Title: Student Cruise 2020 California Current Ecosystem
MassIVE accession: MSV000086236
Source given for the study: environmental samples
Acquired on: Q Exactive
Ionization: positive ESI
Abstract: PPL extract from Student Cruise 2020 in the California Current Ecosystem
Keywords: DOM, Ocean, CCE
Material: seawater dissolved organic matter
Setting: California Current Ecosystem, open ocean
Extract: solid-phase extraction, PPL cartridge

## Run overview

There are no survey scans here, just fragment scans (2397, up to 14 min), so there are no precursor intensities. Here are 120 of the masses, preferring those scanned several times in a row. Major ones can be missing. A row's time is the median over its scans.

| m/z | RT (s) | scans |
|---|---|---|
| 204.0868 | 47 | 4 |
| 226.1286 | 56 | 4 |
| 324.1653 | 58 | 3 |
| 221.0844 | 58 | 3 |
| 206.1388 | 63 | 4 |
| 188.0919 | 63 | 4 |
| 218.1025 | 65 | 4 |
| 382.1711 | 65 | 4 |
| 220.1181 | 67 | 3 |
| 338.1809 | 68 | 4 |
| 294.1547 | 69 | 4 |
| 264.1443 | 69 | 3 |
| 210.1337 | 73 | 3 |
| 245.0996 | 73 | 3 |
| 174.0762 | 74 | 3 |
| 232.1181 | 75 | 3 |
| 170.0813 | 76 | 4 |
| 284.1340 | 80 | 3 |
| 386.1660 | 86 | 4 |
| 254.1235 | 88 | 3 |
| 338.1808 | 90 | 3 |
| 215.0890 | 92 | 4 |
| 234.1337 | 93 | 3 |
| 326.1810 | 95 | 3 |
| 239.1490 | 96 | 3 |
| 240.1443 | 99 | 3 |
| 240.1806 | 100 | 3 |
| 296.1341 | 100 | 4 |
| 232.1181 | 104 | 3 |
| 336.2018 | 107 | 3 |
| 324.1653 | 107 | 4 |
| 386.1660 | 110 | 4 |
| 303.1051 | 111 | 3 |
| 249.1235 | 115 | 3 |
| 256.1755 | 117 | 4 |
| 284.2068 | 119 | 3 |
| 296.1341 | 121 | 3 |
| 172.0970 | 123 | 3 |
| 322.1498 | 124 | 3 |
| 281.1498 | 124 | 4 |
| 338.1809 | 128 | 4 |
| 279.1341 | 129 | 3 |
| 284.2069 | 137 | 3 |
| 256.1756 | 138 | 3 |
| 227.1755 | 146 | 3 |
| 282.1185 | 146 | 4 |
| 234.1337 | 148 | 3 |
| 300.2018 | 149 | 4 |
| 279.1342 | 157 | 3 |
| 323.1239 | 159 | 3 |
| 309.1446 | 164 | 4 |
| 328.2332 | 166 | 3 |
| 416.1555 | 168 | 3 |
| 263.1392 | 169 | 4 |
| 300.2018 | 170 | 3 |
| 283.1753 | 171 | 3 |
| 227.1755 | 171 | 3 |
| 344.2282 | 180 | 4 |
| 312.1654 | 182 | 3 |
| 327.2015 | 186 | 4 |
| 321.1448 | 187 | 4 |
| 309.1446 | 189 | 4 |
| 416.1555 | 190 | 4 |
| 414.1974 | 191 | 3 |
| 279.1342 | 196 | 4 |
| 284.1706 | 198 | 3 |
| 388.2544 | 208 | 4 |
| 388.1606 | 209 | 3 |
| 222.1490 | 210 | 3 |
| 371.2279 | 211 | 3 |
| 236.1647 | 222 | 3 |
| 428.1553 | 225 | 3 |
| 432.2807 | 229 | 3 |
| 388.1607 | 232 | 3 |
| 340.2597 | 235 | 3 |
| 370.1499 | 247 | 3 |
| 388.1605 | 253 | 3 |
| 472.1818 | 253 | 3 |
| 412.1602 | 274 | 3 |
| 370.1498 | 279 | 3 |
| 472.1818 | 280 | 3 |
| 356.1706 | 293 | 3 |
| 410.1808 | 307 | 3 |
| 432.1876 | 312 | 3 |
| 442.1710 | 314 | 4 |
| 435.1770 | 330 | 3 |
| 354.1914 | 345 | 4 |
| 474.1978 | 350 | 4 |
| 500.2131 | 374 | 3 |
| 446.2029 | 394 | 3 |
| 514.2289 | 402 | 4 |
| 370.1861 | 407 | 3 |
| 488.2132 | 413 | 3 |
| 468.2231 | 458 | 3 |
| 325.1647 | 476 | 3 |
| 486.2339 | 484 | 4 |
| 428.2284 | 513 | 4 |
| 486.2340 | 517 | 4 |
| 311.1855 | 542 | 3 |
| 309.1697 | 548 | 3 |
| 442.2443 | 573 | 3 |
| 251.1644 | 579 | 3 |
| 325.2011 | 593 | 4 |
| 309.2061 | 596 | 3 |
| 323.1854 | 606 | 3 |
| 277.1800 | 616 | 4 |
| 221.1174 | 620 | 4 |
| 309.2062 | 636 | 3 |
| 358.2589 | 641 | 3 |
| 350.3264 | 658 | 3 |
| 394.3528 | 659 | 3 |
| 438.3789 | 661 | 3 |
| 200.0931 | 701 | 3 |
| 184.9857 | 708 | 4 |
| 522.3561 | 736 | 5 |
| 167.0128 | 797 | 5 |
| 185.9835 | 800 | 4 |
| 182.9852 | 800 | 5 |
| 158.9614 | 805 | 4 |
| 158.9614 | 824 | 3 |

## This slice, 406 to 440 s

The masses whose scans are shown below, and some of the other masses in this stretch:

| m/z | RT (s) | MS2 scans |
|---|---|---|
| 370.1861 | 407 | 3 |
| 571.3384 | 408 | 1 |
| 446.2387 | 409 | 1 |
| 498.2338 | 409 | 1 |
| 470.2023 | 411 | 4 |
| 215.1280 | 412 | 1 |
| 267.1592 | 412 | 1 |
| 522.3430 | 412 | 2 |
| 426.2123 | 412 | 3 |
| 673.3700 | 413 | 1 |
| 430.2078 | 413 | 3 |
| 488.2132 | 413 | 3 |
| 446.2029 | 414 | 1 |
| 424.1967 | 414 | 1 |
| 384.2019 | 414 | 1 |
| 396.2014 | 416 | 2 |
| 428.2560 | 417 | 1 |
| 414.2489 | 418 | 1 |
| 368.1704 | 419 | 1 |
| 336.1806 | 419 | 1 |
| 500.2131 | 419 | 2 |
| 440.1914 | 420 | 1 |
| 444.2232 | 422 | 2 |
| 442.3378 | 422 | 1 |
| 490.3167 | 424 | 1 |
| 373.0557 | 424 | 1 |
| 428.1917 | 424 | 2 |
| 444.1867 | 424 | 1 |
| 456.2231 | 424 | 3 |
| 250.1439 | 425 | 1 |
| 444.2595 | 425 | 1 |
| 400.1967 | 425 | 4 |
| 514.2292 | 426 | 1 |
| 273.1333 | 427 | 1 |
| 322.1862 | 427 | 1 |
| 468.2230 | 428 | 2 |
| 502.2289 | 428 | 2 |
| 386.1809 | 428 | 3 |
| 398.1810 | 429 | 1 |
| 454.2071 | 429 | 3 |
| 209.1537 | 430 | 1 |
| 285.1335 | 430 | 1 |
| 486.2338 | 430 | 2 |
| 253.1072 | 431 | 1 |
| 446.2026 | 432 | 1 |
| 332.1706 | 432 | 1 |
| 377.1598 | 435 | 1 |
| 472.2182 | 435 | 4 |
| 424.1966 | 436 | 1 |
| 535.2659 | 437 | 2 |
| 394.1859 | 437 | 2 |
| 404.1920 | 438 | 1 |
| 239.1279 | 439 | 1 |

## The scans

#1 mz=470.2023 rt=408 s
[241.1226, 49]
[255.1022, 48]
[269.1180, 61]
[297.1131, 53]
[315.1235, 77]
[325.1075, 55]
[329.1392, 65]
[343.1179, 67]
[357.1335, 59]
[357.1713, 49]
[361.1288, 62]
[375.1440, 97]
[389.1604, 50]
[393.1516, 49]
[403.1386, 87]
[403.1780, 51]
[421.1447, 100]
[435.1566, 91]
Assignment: The ion is C22H32NO10+.
Peaks:
  389.1604 C21H25O7+
  375.1440 C20H23O7+
  361.1288 C19H21O7+
  357.1713 C21H25O5+
  357.1335 C20H21O6+
  343.1179 C19H19O6+
  329.1392 C19H21O5+
  325.1075 C19H17O5+
  255.1022 C16H15O3+
  241.1226 C16H17O2+

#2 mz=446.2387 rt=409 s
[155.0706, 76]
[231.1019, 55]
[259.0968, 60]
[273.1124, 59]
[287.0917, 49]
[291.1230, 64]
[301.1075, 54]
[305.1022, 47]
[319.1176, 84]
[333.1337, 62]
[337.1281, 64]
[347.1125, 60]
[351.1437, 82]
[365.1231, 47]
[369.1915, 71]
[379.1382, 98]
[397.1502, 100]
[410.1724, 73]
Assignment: Tentative composition C21H36NO9+. Another ion of the same compound would help confirm this.

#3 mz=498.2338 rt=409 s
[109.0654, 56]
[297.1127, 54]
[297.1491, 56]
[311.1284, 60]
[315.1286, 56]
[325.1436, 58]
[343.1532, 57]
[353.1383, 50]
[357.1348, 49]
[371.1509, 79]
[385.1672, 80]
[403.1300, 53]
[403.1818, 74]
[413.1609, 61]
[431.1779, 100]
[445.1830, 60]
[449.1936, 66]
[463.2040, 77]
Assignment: Likely formula C24H32O10 ([M+NH4]+, ion C24H36NO10+).

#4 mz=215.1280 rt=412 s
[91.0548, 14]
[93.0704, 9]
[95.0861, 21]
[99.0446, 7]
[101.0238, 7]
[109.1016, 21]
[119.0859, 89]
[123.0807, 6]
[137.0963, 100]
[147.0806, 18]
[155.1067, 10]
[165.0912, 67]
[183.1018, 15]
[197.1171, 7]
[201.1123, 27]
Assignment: Likely formula C11H18O4 ([M+H]+, ion C11H19O4+).
Chance of each structure for C11H18O4 [M+H]+:
  8% 3-cyclohexyl-4-methoxy-4-oxobutanoic acid, COC(=O)C(CC(=O)O)C1CCCCC1
  4% 2-(cyclohexylmethyl)-3-methoxy-3-oxopropanoic acid, COC(=O)C(CC1CCCCC1)C(=O)O
  88% not listed
Peaks:
  201.1123 C10H17O4+
  197.1171 C11H17O3+
  183.1018 C10H15O3+
  165.0912 C10H13O2+
  155.1067 C9H15O2+
  147.0806 C10H11O+
  137.0963 C9H13O+
  123.0807 C8H11O+
  119.0859 C9H11+
  109.1016 C8H13+
  101.0238 C4H5O3+
  99.0446 C5H7O2+
  95.0861 C7H11+
  93.0704 C7H9+
  91.0548 C7H7+

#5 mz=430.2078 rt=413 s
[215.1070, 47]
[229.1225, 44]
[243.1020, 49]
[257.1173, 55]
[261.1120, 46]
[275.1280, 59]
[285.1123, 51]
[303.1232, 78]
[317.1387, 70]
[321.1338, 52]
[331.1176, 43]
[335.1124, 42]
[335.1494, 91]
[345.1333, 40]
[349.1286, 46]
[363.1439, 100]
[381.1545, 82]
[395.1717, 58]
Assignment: Likely formula C20H28O9 ([M+NH4]+, ion C20H32NO9+).
Peaks:
  395.1717 C20H27O8+
  381.1545 C19H25O8+
  349.1286 C18H21O7+
  335.1494 C18H23O6+
  321.1338 C17H21O6+
  317.1387 C18H21O5+
  303.1232 C17H19O5+
  285.1123 C17H17O4+
  229.1225 C15H17O2+
  215.1070 C14H15O2+

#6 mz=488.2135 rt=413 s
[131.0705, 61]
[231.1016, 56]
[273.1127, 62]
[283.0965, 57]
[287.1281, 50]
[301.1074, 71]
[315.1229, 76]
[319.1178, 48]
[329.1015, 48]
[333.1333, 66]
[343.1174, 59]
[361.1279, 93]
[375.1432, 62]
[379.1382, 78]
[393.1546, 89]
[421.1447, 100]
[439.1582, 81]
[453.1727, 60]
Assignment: Likely formula C22H30O11 ([M+NH4]+, ion C22H34NO11+).

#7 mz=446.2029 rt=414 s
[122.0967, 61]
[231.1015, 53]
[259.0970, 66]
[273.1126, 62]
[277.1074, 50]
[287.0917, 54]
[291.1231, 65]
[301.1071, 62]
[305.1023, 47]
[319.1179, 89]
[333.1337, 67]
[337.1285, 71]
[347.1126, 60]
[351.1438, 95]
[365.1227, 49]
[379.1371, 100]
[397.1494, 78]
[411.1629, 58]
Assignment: The ion is C20H32NO10+.
Peaks:
  397.1494 C19H25O9+
  337.1285 C17H21O7+
  333.1337 C18H21O6+
  319.1179 C17H19O6+
  301.1071 C17H17O5+
  231.1015 C14H15O3+

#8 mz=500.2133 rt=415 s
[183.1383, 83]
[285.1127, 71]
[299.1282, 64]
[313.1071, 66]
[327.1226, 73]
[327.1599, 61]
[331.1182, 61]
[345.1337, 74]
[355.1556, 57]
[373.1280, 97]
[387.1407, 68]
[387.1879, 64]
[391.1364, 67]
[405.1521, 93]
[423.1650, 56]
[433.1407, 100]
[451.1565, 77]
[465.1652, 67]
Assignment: The ion is C23H34NO11+. A better scan would help confirm this.

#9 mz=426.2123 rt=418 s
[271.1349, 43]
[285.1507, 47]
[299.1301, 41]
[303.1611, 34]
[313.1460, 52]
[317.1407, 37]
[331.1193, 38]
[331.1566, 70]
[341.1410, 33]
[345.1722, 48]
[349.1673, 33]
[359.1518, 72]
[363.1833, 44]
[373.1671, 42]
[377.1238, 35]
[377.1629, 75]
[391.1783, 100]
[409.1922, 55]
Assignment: The ion is C21H32NO8+.

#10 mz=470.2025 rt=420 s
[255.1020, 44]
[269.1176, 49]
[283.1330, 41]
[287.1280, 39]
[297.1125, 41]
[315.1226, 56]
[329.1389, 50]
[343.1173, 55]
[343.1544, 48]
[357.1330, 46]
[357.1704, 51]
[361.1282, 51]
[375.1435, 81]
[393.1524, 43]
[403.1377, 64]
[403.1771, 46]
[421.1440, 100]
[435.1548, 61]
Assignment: Likely formula C22H28O10 ([M+NH4]+, ion C22H32NO10+).

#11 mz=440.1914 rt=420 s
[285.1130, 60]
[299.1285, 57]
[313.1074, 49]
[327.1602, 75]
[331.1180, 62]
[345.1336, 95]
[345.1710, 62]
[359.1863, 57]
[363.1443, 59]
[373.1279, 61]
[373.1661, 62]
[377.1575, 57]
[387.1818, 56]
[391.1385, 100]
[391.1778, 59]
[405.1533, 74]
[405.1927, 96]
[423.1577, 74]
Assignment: Likely formula C21H26O9 ([M+NH4]+, ion C21H30NO9+).
Peaks:
  363.1443 C19H23O7+
  345.1710 C20H25O5+
  345.1336 C19H21O6+
  331.1180 C18H19O6+
  327.1602 C20H23O4+
  313.1074 C18H17O5+
  299.1285 C18H19O4+

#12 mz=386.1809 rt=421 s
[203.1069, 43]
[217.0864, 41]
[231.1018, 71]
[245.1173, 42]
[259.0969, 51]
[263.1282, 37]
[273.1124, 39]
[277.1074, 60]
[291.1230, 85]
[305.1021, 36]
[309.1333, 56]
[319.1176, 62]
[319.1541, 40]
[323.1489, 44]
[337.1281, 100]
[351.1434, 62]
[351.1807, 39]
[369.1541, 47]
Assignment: The ion is C18H28NO8+.
Peaks:
  309.1333 C16H21O6+
  305.1021 C16H17O6+
  291.1230 C16H19O5+
  277.1074 C15H17O5+
  273.1124 C16H17O4+
  263.1282 C15H19O4+
  259.0969 C15H15O4+
  245.1173 C15H17O3+
  203.1069 C13H15O2+

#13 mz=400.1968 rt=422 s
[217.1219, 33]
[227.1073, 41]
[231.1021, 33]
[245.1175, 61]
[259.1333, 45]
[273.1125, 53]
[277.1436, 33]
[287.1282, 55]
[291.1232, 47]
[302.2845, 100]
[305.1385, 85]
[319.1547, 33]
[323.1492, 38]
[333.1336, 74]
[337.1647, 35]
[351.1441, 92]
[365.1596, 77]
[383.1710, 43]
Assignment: Likely formula C19H26O8 ([M+NH4]+, ion C19H30NO8+).
Peaks:
  383.1710 C19H27O8+
  365.1596 C19H25O7+
  351.1441 C18H23O7+
  337.1647 C18H25O6+
  333.1336 C18H21O6+
  323.1492 C17H23O6+
  319.1547 C18H23O5+
  305.1385 C17H21O5+
  291.1232 C16H19O5+
  287.1282 C17H19O4+
  277.1436 C16H21O4+
  273.1125 C16H17O4+
  259.1333 C16H19O3+

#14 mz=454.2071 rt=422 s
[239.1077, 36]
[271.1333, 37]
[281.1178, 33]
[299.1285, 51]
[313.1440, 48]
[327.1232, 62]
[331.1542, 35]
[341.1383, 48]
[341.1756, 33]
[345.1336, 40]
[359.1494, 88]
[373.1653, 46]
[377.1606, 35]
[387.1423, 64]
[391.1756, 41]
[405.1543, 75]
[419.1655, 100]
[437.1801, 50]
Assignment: The ion is C22H32NO9+.
Peaks:
  391.1756 C21H27O7+
  377.1606 C20H25O7+
  373.1653 C21H25O6+
  359.1494 C20H23O6+
  345.1336 C19H21O6+
  341.1756 C21H25O4+
  331.1542 C19H23O5+
  327.1232 C19H19O5+
  313.1440 C19H21O4+
  271.1333 C17H19O3+
  239.1077 C16H15O2+

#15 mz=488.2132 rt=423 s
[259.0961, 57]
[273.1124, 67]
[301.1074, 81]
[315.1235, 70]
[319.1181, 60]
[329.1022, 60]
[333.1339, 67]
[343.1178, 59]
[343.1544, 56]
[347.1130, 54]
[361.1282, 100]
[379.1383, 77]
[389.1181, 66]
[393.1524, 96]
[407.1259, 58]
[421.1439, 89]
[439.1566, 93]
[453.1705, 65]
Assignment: Tentative composition C22H34NO11+.

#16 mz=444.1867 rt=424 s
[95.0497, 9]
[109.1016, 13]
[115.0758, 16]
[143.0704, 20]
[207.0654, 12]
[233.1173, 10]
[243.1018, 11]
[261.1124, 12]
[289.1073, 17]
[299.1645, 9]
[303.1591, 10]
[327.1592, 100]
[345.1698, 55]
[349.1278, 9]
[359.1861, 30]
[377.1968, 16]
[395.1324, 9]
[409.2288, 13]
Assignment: Tentative composition C20H30NO10+. The call may need more than this one scan. Much of the strong signal is not assigned to this ion.

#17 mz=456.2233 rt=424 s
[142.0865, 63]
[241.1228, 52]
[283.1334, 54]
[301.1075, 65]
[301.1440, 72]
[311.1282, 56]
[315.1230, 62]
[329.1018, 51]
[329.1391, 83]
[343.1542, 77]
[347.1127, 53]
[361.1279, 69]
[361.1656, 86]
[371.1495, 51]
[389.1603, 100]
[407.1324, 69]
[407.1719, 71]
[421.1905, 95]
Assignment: The ion is C22H34NO9+.

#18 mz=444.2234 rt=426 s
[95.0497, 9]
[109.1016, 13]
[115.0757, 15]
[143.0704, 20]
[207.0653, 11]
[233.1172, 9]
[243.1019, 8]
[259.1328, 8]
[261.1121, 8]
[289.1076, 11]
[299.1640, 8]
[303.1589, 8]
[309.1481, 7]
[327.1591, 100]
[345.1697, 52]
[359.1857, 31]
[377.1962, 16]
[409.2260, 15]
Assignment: Tentative composition C21H34NO9+.

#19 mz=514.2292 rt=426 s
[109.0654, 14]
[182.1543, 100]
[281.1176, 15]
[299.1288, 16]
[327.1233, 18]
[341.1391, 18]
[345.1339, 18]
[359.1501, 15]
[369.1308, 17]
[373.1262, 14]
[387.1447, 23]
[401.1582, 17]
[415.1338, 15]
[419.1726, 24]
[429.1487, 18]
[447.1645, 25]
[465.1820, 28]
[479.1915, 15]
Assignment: Tentative composition C24H36NO11+. A better scan would help confirm this.

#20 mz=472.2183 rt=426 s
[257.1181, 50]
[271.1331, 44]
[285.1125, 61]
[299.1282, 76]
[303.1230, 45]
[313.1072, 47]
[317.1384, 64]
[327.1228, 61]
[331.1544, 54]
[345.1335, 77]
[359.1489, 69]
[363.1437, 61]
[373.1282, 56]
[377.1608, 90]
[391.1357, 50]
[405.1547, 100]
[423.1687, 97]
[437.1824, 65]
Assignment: The ion is C22H34NO10+.

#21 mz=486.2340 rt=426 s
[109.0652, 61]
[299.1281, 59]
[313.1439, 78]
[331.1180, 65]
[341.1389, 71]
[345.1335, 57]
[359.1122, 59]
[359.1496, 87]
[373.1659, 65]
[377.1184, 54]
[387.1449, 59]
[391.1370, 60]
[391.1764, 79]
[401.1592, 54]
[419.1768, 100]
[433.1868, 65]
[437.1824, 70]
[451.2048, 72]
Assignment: Likely formula C23H32O10 ([M+NH4]+, ion C23H36NO10+).

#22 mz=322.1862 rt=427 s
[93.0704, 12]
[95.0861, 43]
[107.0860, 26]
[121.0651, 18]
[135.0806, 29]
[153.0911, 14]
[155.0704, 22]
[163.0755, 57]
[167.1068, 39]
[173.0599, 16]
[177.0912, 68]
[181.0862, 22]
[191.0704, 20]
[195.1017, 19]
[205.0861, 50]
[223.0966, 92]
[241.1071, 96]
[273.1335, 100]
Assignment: Likely formula C14H24O7 ([M+NH4]+, ion C14H28NO7+).
Peaks:
  273.1335 C13H21O6+
  241.1071 C12H17O5+
  223.0966 C12H15O4+
  205.0861 C12H13O3+
  195.1017 C11H15O3+
  191.0704 C11H11O3+
  177.0912 C11H13O2+
  173.0599 C11H9O2+
  167.1068 C10H15O2+
  163.0755 C10H11O2+
  155.0704 C8H11O3+
  153.0911 C9H13O2+
  135.0806 C9H11O+
  121.0651 C8H9O+
  107.0860 C8H11+
  95.0861 C7H11+
  93.0704 C7H9+

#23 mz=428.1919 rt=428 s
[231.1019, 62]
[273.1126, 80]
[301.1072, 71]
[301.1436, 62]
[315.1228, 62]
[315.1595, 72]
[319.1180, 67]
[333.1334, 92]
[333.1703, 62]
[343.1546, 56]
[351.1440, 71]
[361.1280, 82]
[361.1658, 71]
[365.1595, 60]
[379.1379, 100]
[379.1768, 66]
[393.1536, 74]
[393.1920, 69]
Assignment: Likely formula C20H26O9 ([M+NH4]+, ion C20H30NO9+).
Peaks:
  351.1440 C18H23O7+
  333.1703 C19H25O5+
  333.1334 C18H21O6+
  319.1180 C17H19O6+
  315.1595 C19H23O4+
  315.1228 C18H19O5+
  301.1436 C18H21O4+
  301.1072 C17H17O5+
  231.1019 C14H15O3+

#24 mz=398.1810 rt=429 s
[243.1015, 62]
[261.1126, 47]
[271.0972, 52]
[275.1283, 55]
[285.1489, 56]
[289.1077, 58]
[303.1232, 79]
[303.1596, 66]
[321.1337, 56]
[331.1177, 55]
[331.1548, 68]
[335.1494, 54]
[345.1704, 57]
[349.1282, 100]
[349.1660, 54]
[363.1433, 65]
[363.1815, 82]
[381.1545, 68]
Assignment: Likely formula C19H24O8 ([M+NH4]+, ion C19H28NO8+).
Peaks:
  335.1494 C18H23O6+
  321.1337 C17H21O6+
  303.1596 C18H23O4+
  303.1232 C17H19O5+
  289.1077 C16H17O5+
  285.1489 C18H21O3+
  275.1283 C16H19O4+
  271.0972 C16H15O4+
  261.1126 C15H17O4+

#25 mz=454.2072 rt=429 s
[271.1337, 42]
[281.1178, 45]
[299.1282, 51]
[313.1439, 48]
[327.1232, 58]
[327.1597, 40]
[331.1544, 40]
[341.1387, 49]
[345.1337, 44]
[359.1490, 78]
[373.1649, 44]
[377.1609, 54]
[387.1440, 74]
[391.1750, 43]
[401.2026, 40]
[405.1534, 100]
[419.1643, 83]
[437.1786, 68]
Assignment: Likely formula C22H28O9 ([M+NH4]+, ion C22H32NO9+).
Peaks:
  387.1440 C21H23O7+
  377.1609 C20H25O7+
  373.1649 C21H25O6+
  345.1337 C19H21O6+
  341.1387 C20H21O5+
  331.1544 C19H23O5+
  327.1597 C20H23O4+
  327.1232 C19H19O5+
  313.1439 C19H21O4+
  271.1337 C17H19O3+

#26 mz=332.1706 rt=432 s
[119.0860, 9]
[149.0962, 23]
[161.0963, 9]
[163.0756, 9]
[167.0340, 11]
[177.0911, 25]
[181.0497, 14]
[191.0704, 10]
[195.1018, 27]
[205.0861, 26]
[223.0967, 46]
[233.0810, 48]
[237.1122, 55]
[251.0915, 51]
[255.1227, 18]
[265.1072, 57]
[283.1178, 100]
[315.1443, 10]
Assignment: Likely formula C15H22O7 ([M+NH4]+, ion C15H26NO7+).
Peaks:
  315.1443 C15H23O7+
  283.1178 C14H19O6+
  265.1072 C14H17O5+
  255.1227 C13H19O5+
  251.0915 C13H15O5+
  237.1122 C13H17O4+
  233.0810 C13H13O4+
  223.0967 C12H15O4+
  205.0861 C12H13O3+
  195.1018 C11H15O3+
  181.0497 C9H9O4+
  177.0911 C11H13O2+
  167.0340 C8H7O4+
  163.0756 C10H11O2+
  161.0963 C11H13O+
  149.0962 C10H13O+
  119.0860 C9H11+

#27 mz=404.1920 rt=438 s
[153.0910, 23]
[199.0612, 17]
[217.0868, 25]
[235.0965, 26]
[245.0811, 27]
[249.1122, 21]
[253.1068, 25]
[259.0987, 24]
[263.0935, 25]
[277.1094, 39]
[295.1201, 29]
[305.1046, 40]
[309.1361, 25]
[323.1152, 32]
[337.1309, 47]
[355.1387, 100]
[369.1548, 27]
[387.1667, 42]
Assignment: Likely formula C18H26O9 ([M+NH4]+, ion C18H30NO9+).

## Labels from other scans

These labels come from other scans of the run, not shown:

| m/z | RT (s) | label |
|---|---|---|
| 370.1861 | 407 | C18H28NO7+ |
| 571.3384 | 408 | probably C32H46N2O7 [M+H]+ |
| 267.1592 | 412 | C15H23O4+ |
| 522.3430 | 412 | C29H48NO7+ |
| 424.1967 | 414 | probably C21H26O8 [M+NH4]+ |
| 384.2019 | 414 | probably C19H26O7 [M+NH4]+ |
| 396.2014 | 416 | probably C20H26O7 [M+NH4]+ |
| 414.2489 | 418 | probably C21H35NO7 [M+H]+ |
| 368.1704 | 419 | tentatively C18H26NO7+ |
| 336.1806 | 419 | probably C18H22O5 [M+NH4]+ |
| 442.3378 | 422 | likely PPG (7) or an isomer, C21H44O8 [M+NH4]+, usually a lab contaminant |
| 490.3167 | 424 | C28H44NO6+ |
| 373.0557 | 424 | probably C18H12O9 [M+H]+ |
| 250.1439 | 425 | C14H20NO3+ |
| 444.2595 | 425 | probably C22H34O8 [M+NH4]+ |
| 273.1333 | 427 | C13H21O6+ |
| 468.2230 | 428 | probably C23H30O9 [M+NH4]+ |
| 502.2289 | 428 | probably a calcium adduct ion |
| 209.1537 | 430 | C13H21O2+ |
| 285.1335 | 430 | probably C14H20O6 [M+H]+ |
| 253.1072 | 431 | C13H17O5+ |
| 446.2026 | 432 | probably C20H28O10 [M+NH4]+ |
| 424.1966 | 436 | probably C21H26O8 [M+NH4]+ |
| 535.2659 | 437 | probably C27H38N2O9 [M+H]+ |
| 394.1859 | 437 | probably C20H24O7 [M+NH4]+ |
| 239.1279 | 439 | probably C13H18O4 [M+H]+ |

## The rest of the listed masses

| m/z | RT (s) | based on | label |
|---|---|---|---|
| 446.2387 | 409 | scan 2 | tentatively C21H36NO9+ |
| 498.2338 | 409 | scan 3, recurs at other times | probably C24H32O10 [M+NH4]+ (perhaps background, or a peak's tail) |
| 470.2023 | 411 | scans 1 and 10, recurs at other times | probably C22H28O10 [M+NH4]+ (perhaps background, or a peak's tail) |
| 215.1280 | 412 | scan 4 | probably C11H18O4 [M+H]+ |
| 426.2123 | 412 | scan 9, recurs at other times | probably C21H32NO8+ (perhaps background, or a peak's tail) |
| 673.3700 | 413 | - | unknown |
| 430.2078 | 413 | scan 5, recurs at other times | probably C20H28O9 [M+NH4]+ (perhaps background, or a peak's tail) |
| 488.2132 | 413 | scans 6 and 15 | probably C22H30O11 [M+NH4]+ |
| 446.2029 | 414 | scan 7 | C20H32NO10+ |
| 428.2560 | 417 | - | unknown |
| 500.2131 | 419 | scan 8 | probably C23H34NO11+ |
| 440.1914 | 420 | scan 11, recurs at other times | probably C21H26O9 [M+NH4]+ (perhaps background, or a peak's tail) |
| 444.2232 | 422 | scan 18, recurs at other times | tentatively C21H34NO9+ (perhaps background, or a peak's tail) |
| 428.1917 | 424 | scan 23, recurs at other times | probably C20H26O9 [M+NH4]+ (perhaps background, or a peak's tail) |
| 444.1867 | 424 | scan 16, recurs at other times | tentatively C20H30NO10+ (the spectrum may be mixed) (perhaps background, or a peak's tail) |
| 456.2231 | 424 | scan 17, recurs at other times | probably C22H34NO9+ (perhaps background, or a peak's tail) |
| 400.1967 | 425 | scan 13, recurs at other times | probably C19H26O8 [M+NH4]+ (perhaps background, or a peak's tail) |
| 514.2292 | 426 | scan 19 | tentatively C24H36NO11+ |
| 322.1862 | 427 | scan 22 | probably C14H24O7 [M+NH4]+ |
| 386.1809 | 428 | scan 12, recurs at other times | C18H28NO8+ (perhaps background, or a peak's tail) |
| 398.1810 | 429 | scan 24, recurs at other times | probably C19H24O8 [M+NH4]+ (perhaps background, or a peak's tail) |
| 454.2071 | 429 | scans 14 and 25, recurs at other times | probably C22H28O9 [M+NH4]+ (perhaps background, or a peak's tail) |
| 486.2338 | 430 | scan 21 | probably C23H32O10 [M+NH4]+ |
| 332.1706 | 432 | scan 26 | probably C15H22O7 [M+NH4]+ |
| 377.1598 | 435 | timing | probably [M+H]+ of the molecule that gives 394.1859 (C20H24O7) |
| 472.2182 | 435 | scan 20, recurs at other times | probably C22H34NO10+ (perhaps background, or a peak's tail) |
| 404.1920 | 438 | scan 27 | probably C18H26O9 [M+NH4]+ |

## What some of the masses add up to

- At 437 s, 2 masses probably come from one molecule, C20H24O7: 394.1859 [M+NH4]+ and 377.1598 [M+H]+.